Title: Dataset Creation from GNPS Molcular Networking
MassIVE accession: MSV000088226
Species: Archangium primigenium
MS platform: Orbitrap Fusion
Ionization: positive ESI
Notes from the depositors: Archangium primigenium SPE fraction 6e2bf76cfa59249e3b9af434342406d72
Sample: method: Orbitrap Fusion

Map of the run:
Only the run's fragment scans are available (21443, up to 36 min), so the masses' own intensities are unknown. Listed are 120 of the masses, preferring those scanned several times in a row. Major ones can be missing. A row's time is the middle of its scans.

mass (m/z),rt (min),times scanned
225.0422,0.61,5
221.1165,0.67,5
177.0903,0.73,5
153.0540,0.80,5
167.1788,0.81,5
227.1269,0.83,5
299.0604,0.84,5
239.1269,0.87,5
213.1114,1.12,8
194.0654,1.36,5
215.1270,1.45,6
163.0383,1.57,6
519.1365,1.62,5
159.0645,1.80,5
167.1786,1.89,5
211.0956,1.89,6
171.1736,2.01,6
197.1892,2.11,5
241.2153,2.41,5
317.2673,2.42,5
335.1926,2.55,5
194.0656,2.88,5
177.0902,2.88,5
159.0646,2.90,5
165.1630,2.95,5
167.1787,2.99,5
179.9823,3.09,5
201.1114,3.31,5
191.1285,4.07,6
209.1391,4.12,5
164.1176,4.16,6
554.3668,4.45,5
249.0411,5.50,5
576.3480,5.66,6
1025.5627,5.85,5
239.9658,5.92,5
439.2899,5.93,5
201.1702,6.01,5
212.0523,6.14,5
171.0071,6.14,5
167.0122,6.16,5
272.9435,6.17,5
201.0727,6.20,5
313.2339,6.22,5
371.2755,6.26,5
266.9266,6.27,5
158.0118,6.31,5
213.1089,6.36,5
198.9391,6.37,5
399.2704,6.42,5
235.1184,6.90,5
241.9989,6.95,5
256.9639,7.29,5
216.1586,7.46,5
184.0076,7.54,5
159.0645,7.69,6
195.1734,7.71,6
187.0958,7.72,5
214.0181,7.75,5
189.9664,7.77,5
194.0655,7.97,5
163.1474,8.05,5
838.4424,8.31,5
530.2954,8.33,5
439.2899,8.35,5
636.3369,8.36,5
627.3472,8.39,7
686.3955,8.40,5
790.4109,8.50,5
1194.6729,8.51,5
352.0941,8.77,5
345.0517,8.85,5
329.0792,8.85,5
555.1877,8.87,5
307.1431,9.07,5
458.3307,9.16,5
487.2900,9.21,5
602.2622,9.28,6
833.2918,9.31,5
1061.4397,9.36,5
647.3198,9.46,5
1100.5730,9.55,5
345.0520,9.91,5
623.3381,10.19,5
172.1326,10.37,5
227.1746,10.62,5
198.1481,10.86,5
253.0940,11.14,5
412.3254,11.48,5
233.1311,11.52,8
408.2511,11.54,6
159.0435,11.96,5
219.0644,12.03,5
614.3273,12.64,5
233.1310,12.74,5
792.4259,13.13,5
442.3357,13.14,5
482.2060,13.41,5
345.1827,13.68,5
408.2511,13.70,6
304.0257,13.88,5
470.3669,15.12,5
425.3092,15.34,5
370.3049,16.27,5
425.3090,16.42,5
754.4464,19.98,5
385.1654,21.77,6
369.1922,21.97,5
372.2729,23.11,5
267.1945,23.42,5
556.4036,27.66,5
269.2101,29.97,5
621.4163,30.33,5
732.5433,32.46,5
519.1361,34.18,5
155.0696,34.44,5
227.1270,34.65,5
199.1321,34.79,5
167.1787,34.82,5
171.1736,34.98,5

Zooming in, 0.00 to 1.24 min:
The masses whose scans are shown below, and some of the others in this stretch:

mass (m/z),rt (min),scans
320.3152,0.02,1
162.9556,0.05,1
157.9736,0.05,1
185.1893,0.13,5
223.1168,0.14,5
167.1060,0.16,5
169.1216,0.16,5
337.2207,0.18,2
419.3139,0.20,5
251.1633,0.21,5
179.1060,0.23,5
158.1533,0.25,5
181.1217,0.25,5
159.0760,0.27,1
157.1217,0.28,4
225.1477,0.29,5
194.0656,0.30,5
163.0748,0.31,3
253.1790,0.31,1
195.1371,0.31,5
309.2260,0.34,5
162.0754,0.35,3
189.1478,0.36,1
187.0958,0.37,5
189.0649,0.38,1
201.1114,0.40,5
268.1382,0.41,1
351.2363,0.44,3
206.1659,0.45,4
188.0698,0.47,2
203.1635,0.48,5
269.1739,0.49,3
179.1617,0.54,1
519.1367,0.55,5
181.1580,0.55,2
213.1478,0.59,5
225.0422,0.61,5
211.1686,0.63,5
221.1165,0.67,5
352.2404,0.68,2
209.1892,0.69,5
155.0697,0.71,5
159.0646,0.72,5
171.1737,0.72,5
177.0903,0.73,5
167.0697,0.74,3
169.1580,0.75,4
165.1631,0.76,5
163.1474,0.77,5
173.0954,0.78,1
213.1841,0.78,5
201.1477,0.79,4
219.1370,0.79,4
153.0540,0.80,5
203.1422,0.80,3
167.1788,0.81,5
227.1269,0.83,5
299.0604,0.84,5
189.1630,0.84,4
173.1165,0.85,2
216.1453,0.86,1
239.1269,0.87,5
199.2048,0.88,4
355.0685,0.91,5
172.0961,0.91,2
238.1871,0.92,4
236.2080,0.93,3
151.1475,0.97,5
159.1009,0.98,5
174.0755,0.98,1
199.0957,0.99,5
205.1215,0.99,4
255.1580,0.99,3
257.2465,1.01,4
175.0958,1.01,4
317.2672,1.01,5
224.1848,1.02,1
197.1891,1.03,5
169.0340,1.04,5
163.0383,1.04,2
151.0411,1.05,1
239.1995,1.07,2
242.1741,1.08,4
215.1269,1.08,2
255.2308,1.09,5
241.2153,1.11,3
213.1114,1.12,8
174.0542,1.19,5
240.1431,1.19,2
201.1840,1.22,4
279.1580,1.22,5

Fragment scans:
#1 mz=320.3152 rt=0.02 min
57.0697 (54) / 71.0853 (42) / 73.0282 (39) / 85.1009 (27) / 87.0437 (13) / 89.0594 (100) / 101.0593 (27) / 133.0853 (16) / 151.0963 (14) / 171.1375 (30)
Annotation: Tentative composition C18H42NO3+.
Candidates for C18H38O3 [M+NH4]+, with the chance of each:
2-(2-tetradecoxyethoxy)ethanol, CCCCCCCCCCCCCCOCCOCCO 0.22
other 0.78
Peak assignments:
57.0697 C4H9+
71.0853 C5H11+
73.0282 C3H5O2+
85.1009 C6H13+
87.0437 C4H7O2+
101.0593 C5H9O2+
171.1375 C10H19O2+

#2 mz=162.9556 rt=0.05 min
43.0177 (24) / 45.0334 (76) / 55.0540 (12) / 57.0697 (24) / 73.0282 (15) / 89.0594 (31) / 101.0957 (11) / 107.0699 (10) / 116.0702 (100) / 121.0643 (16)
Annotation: No formula scored well. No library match.

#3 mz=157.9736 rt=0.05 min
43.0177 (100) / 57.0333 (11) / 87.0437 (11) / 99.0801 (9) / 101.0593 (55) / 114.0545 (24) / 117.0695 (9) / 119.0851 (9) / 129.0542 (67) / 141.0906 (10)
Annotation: No formula scored well. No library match.

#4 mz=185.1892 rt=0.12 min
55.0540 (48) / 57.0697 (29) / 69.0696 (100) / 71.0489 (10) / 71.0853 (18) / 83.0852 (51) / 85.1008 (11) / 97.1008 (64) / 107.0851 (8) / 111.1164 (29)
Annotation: Likely formula C12H24O ([M+H]+, ion C12H25O+).
Peak assignments:
55.0540 C4H7+
57.0697 C4H9+
69.0696 C5H9+
71.0489 C4H7O+
71.0853 C5H11+
83.0852 C6H11+
85.1008 C6H13+
97.1008 C7H13+ loss of C5H12O
111.1164 C8H15+ loss of C4H10O

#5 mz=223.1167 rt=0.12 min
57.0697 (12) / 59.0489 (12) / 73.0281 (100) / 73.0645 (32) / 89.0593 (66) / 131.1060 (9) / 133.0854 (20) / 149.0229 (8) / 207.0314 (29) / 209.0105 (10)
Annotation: Likely formula C9H18O6 ([M+H]+, ion C9H19O6+).
Candidates for C9H18O6 [M+H]+, with the chance of each:
2-[2-[2-(2-hydroxyethoxy)ethoxy]ethoxy]ethyl formate, O=COCCOCCOCCOCCO 0.50
other 0.50
Peak assignments:
57.0697 C4H9+
59.0489 C3H7O+
73.0281 C3H5O2+
73.0645 C4H9O+
89.0593 C4H9O2+
131.1060 C7H15O2+ loss of C2H4O4
133.0854 C6H13O3+ loss of C3H6O3

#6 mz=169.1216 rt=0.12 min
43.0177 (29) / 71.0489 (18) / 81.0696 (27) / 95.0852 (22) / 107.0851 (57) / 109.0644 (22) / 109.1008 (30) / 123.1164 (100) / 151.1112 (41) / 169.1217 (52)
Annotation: Likely formula C10H16O2 ([M+H]+, ion C10H17O2+).
Peak assignments:
43.0177 C2H3O+
71.0489 C4H7O+ loss of C6H10O
81.0696 C6H9+ loss of C4H8O2
95.0852 C7H11+ loss of C3H6O2
107.0851 C8H11+ loss of C2H6O2
109.0644 C7H9O+ loss of C3H8O
109.1008 C8H13+ loss of C2H4O2
123.1164 C9H15+ loss of CH2O2
151.1112 C10H15O+ loss of H2O
169.1217 C10H17O2+ precursor

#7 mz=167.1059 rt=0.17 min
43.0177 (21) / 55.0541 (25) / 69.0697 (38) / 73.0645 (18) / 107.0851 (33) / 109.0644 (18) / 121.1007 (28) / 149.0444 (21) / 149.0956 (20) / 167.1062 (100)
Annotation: Composition C10H15O2+; not identified further.
Peak assignments:
43.0177 C2H3O+
55.0541 C4H7+
69.0697 C5H9+ loss of C5H6O2
73.0645 C4H9O+ loss of C6H6O
107.0851 C8H11+ loss of C2H4O2
109.0644 C7H9O+ loss of C3H6O
121.1007 C9H13+ loss of CH2O2
149.0956 C10H13O+ loss of H2O
167.1062 C10H15O2+ precursor

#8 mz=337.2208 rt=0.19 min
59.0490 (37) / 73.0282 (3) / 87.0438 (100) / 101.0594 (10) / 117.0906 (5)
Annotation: Likely formula C16H32O7 ([M+H]+, ion C16H33O7+).
Peak assignments:
59.0490 C3H7O+
87.0438 C4H7O2+
101.0594 C5H9O2+
117.0906 C6H13O2+

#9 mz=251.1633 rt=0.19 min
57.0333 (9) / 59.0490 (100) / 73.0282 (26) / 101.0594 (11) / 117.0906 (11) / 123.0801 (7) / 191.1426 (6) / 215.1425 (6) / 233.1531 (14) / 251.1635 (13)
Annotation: Composition C15H23O3+; not identified further.
Peak assignments:
57.0333 C3H5O+
59.0490 C3H7O+
73.0282 C3H5O2+
101.0594 C5H9O2+
117.0906 C6H13O2+
123.0801 C8H11O+
191.1426 C13H19O+ loss of C2H4O2
215.1425 C15H19O+ loss of 2 H2O
233.1531 C15H21O2+ loss of H2O
251.1635 C15H23O3+ precursor

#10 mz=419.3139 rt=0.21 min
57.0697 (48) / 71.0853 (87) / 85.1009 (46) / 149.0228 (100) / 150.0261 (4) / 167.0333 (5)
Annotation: Ranked ion formulas (unconfirmed): C26H43O4+ 0.89. Under C26H43O4+: assigned ions: 167.0333 C8H7O4+, 149.0228 C8H5O3+, 85.1009 C6H13+, 71.0853 C5H11+, 57.0697 C4H9+. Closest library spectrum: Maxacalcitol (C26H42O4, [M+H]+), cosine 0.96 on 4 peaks; too weak to name it. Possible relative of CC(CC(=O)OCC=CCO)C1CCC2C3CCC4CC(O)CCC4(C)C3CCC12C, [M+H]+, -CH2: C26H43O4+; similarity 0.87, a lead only.

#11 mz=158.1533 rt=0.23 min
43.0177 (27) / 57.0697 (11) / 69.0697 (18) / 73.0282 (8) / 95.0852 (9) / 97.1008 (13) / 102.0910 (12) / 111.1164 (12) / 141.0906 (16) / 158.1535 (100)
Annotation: Likely formula C9H19NO ([M+H]+, ion C9H20NO+).
Peak assignments:
43.0177 C2H3O+
57.0697 C4H9+
69.0697 C5H9+ loss of C4H11NO
95.0852 C7H11+
97.1008 C7H13+ loss of C2H7NO
102.0910 C5H12NO+ loss of C4H8
111.1164 C8H15+ loss of CH5NO
158.1535 C9H20NO+ precursor

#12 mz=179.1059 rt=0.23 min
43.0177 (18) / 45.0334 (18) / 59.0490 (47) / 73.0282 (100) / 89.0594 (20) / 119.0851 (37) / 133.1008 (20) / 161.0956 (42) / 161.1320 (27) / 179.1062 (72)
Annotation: Composition C11H15O2+; not identified further.
Peak assignments:
43.0177 C2H3O+
45.0334 C2H5O+
59.0490 C3H7O+
73.0282 C3H5O2+
119.0851 C9H11+ loss of C2H4O2
133.1008 C10H13+ loss of CH2O2
161.0956 C11H13O+ loss of H2O
179.1062 C11H15O2+ precursor

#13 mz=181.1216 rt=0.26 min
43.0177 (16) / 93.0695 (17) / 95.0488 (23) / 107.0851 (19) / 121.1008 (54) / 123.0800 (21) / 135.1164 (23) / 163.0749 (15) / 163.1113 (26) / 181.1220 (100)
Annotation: Composition C11H17O2+; not identified further.
Peak assignments:
43.0177 C2H3O+
93.0695 C7H9+ loss of C4H8O2
95.0488 C6H7O+ loss of C5H10O
107.0851 C8H11+ loss of C3H6O2
121.1008 C9H13+ loss of C2H4O2
123.0800 C8H11O+ loss of C3H6O
135.1164 C10H15+ loss of CH2O2
163.1113 C11H15O+ loss of H2O
181.1220 C11H17O2+ precursor

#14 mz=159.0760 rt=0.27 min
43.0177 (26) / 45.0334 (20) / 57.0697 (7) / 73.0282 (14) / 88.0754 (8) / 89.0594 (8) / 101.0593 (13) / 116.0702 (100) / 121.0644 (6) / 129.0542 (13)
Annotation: Likely formula C6H10N2O3 ([M+H]+, ion C6H11N2O3+).
Peak assignments:
43.0177 C2H3O+
45.0334 C2H5O+
57.0697 C4H9+
73.0282 C3H5O2+ loss of C3H6N2O
88.0754 C4H10NO+ loss of C2HNO2
89.0594 C4H9O2+ loss of C2H2N2O
101.0593 C5H9O2+ loss of CH2N2O
116.0702 C5H10NO2+ loss of HNCO

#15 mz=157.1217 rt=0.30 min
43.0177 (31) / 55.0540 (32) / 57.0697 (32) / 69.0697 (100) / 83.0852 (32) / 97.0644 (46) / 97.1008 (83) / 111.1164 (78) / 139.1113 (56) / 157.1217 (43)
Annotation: Likely formula C9H16O2 ([M+H]+, ion C9H17O2+).
Peak assignments:
43.0177 C2H3O+
55.0540 C4H7+
57.0697 C4H9+
69.0697 C5H9+ loss of C4H8O2
83.0852 C6H11+ loss of C3H6O2
97.0644 C6H9O+ loss of C3H8O
97.1008 C7H13+ loss of C2H4O2
111.1164 C8H15+ loss of CH2O2
139.1113 C9H15O+ loss of H2O
157.1217 C9H17O2+ precursor

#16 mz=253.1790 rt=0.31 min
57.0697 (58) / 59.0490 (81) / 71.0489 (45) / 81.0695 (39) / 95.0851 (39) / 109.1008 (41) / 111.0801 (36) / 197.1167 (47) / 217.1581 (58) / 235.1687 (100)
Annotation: Likely formula C15H24O3 ([M+H]+, ion C15H25O3+).
Peak assignments:
57.0697 C4H9+
59.0490 C3H7O+
71.0489 C4H7O+
81.0695 C6H9+
95.0851 C7H11+
109.1008 C8H13+
111.0801 C7H11O+
197.1167 C11H17O3+ loss of C4H8
217.1581 C15H21O+ loss of 2 H2O
235.1687 C15H23O2+ loss of H2O

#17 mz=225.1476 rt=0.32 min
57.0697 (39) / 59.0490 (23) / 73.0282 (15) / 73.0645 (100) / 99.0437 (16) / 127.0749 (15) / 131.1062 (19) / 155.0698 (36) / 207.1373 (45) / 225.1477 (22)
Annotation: Composition C13H21O3+; not identified further.
Peak assignments:
57.0697 C4H9+
59.0490 C3H7O+
73.0282 C3H5O2+
73.0645 C4H9O+
99.0437 C5H7O2+
127.0749 C7H11O2+ loss of C6H10O
131.1062 C7H15O2+ loss of C6H6O
155.0698 C8H11O3+ loss of C5H10
207.1373 C13H19O2+ loss of H2O
225.1477 C13H21O3+ precursor

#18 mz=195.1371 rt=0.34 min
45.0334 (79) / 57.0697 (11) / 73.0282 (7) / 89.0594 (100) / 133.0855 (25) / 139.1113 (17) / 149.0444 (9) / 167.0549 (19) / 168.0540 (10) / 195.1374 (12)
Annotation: Likely formula C12H18O2 ([M+H]+, ion C12H19O2+).
Peak assignments:
45.0334 C2H5O+
57.0697 C4H9+
73.0282 C3H5O2+
139.1113 C9H15O+ loss of C3H4O
195.1374 C12H19O2+ precursor

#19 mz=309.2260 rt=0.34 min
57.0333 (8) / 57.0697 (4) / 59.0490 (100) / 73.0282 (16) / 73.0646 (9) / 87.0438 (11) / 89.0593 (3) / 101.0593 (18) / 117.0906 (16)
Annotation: Likely formula C15H32O6 ([M+H]+, ion C15H33O6+).
Peak assignments:
57.0333 C3H5O+
59.0490 C3H7O+
73.0282 C3H5O2+
73.0646 C4H9O+
87.0438 C4H7O2+
101.0593 C5H9O2+
117.0906 C6H13O2+

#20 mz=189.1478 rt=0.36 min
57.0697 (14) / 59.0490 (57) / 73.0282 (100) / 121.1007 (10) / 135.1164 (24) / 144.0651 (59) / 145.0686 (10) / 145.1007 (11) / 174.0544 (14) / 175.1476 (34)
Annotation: Likely formula C10H20O3 ([M+H]+, ion C10H21O3+).
Peak assignments:
57.0697 C4H9+
59.0490 C3H7O+
73.0282 C3H5O2+
121.1007 C9H13+
135.1164 C10H15+ loss of 3 H2O

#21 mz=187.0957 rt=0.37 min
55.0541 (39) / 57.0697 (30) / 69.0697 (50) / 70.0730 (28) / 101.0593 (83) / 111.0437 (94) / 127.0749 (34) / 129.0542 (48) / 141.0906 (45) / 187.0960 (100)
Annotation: Composition C9H15O4+; not identified further.
Peak assignments:
55.0541 C4H7+
57.0697 C4H9+
69.0697 C5H9+
101.0593 C5H9O2+ loss of C4H6O2
111.0437 C6H7O2+ loss of C3H8O2
127.0749 C7H11O2+ loss of C2H4O2
129.0542 C6H9O3+ loss of C3H6O
141.0906 C8H13O2+ loss of CH2O2
187.0960 C9H15O4+ precursor

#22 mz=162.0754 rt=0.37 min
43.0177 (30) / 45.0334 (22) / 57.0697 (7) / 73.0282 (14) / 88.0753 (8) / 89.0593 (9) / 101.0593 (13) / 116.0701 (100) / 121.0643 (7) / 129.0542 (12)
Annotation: Likely formula C6H11NO4 ([M+H]+, ion C6H12NO4+).
Peak assignments:
43.0177 C2H3O+
45.0334 C2H5O+
57.0697 C4H9+
73.0282 C3H5O2+ loss of C3H7NO2
88.0753 C4H10NO+ loss of C2H2O3
89.0593 C4H9O2+ loss of C2H3NO2
101.0593 C5H9O2+ loss of CH3NO2
116.0701 C5H10NO2+ loss of CH2O2

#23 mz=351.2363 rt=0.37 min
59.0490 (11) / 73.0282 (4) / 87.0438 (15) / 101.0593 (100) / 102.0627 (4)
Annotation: Likely formula C17H34O7 ([M+H]+, ion C17H35O7+).
Peak assignments:
59.0490 C3H7O+
73.0282 C3H5O2+
87.0438 C4H7O2+
101.0593 C5H9O2+

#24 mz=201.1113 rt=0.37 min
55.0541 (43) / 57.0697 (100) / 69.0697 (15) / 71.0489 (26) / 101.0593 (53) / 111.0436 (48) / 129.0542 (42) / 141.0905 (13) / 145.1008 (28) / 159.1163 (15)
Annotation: Composition C10H17O4+; not identified further.
Peak assignments:
55.0541 C4H7+
57.0697 C4H9+
69.0697 C5H9+
71.0489 C4H7O+
101.0593 C5H9O2+
111.0436 C6H7O2+ loss of C4H10O2
129.0542 C6H9O3+ loss of C4H8O
141.0905 C8H13O2+ loss of C2H4O2

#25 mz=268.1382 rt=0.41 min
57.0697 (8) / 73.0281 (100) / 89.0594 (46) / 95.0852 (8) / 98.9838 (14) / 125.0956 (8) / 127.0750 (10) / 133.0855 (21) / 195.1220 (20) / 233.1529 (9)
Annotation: Likely formula C10H18O7 ([M+NH4]+, ion C10H22NO7+).
Peak assignments:
57.0697 C4H9+
73.0281 C3H5O2+
89.0594 C4H9O2+
95.0852 C7H11+
125.0956 C8H13O+
127.0750 C7H11O2+
133.0855 C6H13O3+
195.1220 C8H19O5+ loss of C2H3NO2

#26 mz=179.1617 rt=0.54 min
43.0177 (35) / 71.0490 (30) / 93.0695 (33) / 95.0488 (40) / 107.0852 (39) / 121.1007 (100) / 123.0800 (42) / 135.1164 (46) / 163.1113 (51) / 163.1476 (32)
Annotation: No formula scored well. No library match.

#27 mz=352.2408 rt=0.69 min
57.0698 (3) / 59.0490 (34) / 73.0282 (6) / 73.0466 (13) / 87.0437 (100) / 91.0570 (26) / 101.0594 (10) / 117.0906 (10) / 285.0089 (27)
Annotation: By mass alone: 117.0906 C6H13O2+, 101.0594 C5H9O2+, 87.0437 C4H7O2+, 73.0282 C3H5O2+, 59.0490 C3H7O+. No formula scored well. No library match.

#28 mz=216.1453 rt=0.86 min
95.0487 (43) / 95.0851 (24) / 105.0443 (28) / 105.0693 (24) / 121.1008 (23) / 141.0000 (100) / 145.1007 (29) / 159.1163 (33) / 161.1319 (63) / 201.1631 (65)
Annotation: By mass alone: 121.1008 C9H13+, 105.0693 C8H9+, 95.0851 C7H11+. No formula scored well. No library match.

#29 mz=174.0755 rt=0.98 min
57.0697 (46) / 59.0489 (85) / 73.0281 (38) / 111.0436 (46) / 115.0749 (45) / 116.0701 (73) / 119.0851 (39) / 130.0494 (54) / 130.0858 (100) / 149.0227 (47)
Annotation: Precursor loses CO2 to 130.0858. Ranked ion formulas (unconfirmed): C7H12NO4+ 0.64. Under C7H12NO4+: assigned product ions: 130.0858 C6H12NO2+, 130.0494 C5H8NO3+, 116.0701 C5H10NO2+, 115.0749 C6H11O2+, 111.0436 C6H7O2+, 73.0281 C3H5O2+, 59.0489 C3H7O+, 57.0697 C4H9+. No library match.

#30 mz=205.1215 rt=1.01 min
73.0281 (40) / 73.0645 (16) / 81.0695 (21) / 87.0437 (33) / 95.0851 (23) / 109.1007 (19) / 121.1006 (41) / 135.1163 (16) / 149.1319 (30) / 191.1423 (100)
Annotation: Composition C13H17O2+; not identified further.
Peak assignments:
73.0281 C3H5O2+
73.0645 C4H9O+
81.0695 C6H9+
87.0437 C4H7O2+
95.0851 C7H11+
109.1007 C8H13+ loss of C5H4O2
121.1006 C9H13+ loss of C4H4O2
135.1163 C10H15+ loss of C3H2O2
149.1319 C11H17+ loss of C2O2

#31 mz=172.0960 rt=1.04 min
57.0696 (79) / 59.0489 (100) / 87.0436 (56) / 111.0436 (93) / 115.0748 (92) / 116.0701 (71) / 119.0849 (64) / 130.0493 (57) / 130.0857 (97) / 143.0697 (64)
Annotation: Likely formula C8H13NO3 ([M+H]+, ion C8H14NO3+).
Peak assignments:
57.0696 C4H9+
59.0489 C3H7O+
87.0436 C4H7O2+ loss of C4H7NO
111.0436 C6H7O2+ loss of C2H7NO
115.0748 C6H11O2+ loss of C2H3NO
116.0701 C5H10NO2+ loss of C3H4O
130.0493 C5H8NO3+ loss of C3H6
130.0857 C6H12NO2+ loss of C2H2O
143.0697 C7H11O3+ loss of CH3N

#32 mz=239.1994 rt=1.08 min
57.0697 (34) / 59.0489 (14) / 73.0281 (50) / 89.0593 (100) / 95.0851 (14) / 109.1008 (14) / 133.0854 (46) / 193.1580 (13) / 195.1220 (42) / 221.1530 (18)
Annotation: Likely formula C15H26O2 ([M+H]+, ion C15H27O2+).
Peak assignments:
57.0697 C4H9+
59.0489 C3H7O+
73.0281 C3H5O2+
95.0851 C7H11+
109.1008 C8H13+
193.1580 C13H21O+ loss of C2H6O

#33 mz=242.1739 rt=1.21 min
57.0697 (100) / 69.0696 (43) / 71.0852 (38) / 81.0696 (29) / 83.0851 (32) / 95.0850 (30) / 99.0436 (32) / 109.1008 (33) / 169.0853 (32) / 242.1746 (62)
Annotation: Composition C13H24NO3+; not identified further.
Peak assignments:
57.0697 C4H9+
69.0696 C5H9+
71.0852 C5H11+
81.0696 C6H9+
83.0851 C6H11+
95.0850 C7H11+
99.0436 C5H7O2+
109.1008 C8H13+
169.0853 C9H13O3+ loss of C4H11N
242.1746 C13H24NO3+ precursor

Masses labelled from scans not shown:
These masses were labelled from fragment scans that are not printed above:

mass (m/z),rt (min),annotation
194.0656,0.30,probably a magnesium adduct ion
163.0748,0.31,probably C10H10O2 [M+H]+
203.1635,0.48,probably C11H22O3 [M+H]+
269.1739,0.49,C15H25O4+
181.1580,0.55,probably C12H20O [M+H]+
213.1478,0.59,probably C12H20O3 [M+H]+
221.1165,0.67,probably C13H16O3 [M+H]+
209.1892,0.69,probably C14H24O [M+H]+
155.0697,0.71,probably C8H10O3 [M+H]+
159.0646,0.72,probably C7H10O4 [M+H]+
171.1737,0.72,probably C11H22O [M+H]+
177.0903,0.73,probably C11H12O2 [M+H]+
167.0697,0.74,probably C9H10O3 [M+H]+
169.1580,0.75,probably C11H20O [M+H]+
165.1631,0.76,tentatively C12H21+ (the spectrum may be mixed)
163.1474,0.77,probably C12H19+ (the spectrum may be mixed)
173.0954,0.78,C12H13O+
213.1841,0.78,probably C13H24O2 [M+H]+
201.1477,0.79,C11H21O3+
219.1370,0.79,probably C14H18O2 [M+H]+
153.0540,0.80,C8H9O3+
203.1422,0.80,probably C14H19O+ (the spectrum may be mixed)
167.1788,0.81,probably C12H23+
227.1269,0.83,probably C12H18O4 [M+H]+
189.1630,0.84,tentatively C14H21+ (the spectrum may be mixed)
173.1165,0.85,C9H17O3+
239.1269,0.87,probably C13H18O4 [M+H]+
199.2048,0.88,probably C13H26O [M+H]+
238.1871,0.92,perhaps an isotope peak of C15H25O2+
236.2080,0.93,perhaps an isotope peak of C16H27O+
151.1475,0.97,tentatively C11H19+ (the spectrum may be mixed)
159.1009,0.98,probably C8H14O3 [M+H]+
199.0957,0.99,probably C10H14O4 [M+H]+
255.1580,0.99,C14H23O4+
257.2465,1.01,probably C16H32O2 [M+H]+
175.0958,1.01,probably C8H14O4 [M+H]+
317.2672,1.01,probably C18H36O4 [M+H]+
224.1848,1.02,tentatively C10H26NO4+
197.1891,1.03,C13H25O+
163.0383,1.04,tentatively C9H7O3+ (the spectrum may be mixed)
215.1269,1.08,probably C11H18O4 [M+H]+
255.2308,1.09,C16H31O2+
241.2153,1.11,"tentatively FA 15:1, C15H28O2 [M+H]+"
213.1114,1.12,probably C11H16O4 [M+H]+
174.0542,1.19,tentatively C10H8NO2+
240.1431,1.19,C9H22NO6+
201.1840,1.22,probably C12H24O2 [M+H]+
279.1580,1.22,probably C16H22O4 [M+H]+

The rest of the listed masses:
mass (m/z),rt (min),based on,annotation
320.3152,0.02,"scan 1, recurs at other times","tentatively C18H42NO3+ (perhaps background, or a peak's tail)"
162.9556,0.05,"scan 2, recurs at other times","unassigned (perhaps background, or a peak's tail)"
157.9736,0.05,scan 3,unassigned
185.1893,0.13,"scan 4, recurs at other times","probably C12H24O [M+H]+ (perhaps background, or a peak's tail)"
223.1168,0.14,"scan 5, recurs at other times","probably C9H18O6 [M+H]+ (perhaps background, or a peak's tail)"
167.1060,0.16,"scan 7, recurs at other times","C10H15O2+ (perhaps background, or a peak's tail)"
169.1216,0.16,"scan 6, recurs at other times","probably C10H16O2 [M+H]+ (perhaps background, or a peak's tail)"
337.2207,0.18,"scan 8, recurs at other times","probably C16H32O7 [M+H]+ (perhaps background, or a peak's tail)"
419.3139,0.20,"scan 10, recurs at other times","unassigned (perhaps background, or a peak's tail)"
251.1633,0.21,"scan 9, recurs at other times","C15H23O3+ (perhaps background, or a peak's tail)"
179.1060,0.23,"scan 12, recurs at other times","C11H15O2+ (perhaps background, or a peak's tail)"
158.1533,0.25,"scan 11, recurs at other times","probably C9H19NO [M+H]+ (perhaps background, or a peak's tail)"
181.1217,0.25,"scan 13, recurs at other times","C11H17O2+ (perhaps background, or a peak's tail)"
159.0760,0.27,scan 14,probably C6H10N2O3 [M+H]+
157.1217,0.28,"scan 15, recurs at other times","probably C9H16O2 [M+H]+ (perhaps background, or a peak's tail)"
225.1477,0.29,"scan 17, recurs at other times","C13H21O3+ (perhaps background, or a peak's tail)"
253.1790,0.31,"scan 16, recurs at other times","probably C15H24O3 [M+H]+ (perhaps background, or a peak's tail)"
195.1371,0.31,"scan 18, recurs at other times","probably C12H18O2 [M+H]+ (perhaps background, or a peak's tail)"
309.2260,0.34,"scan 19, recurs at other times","probably C15H32O6 [M+H]+ (perhaps background, or a peak's tail)"
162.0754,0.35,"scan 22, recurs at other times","probably C6H11NO4 [M+H]+ (perhaps background, or a peak's tail)"
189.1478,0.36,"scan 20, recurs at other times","probably C10H20O3 [M+H]+ (perhaps background, or a peak's tail)"
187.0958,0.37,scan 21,C9H15O4+
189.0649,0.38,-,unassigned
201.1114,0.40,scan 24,C10H17O4+
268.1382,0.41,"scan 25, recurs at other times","probably C10H18O7 [M+NH4]+ (perhaps background, or a peak's tail)"
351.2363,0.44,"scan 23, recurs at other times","probably C17H34O7 [M+H]+ (perhaps background, or a peak's tail)"
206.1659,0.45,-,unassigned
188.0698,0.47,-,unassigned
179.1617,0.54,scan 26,unassigned
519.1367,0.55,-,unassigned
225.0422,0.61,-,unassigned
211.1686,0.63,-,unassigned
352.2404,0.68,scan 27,unassigned
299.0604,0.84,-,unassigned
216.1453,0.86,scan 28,unassigned
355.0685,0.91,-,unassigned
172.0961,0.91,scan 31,probably C8H13NO3 [M+H]+
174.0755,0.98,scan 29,unassigned
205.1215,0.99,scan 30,C13H17O2+
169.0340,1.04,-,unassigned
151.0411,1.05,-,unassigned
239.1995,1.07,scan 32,probably C15H26O2 [M+H]+
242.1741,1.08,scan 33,C13H24NO3+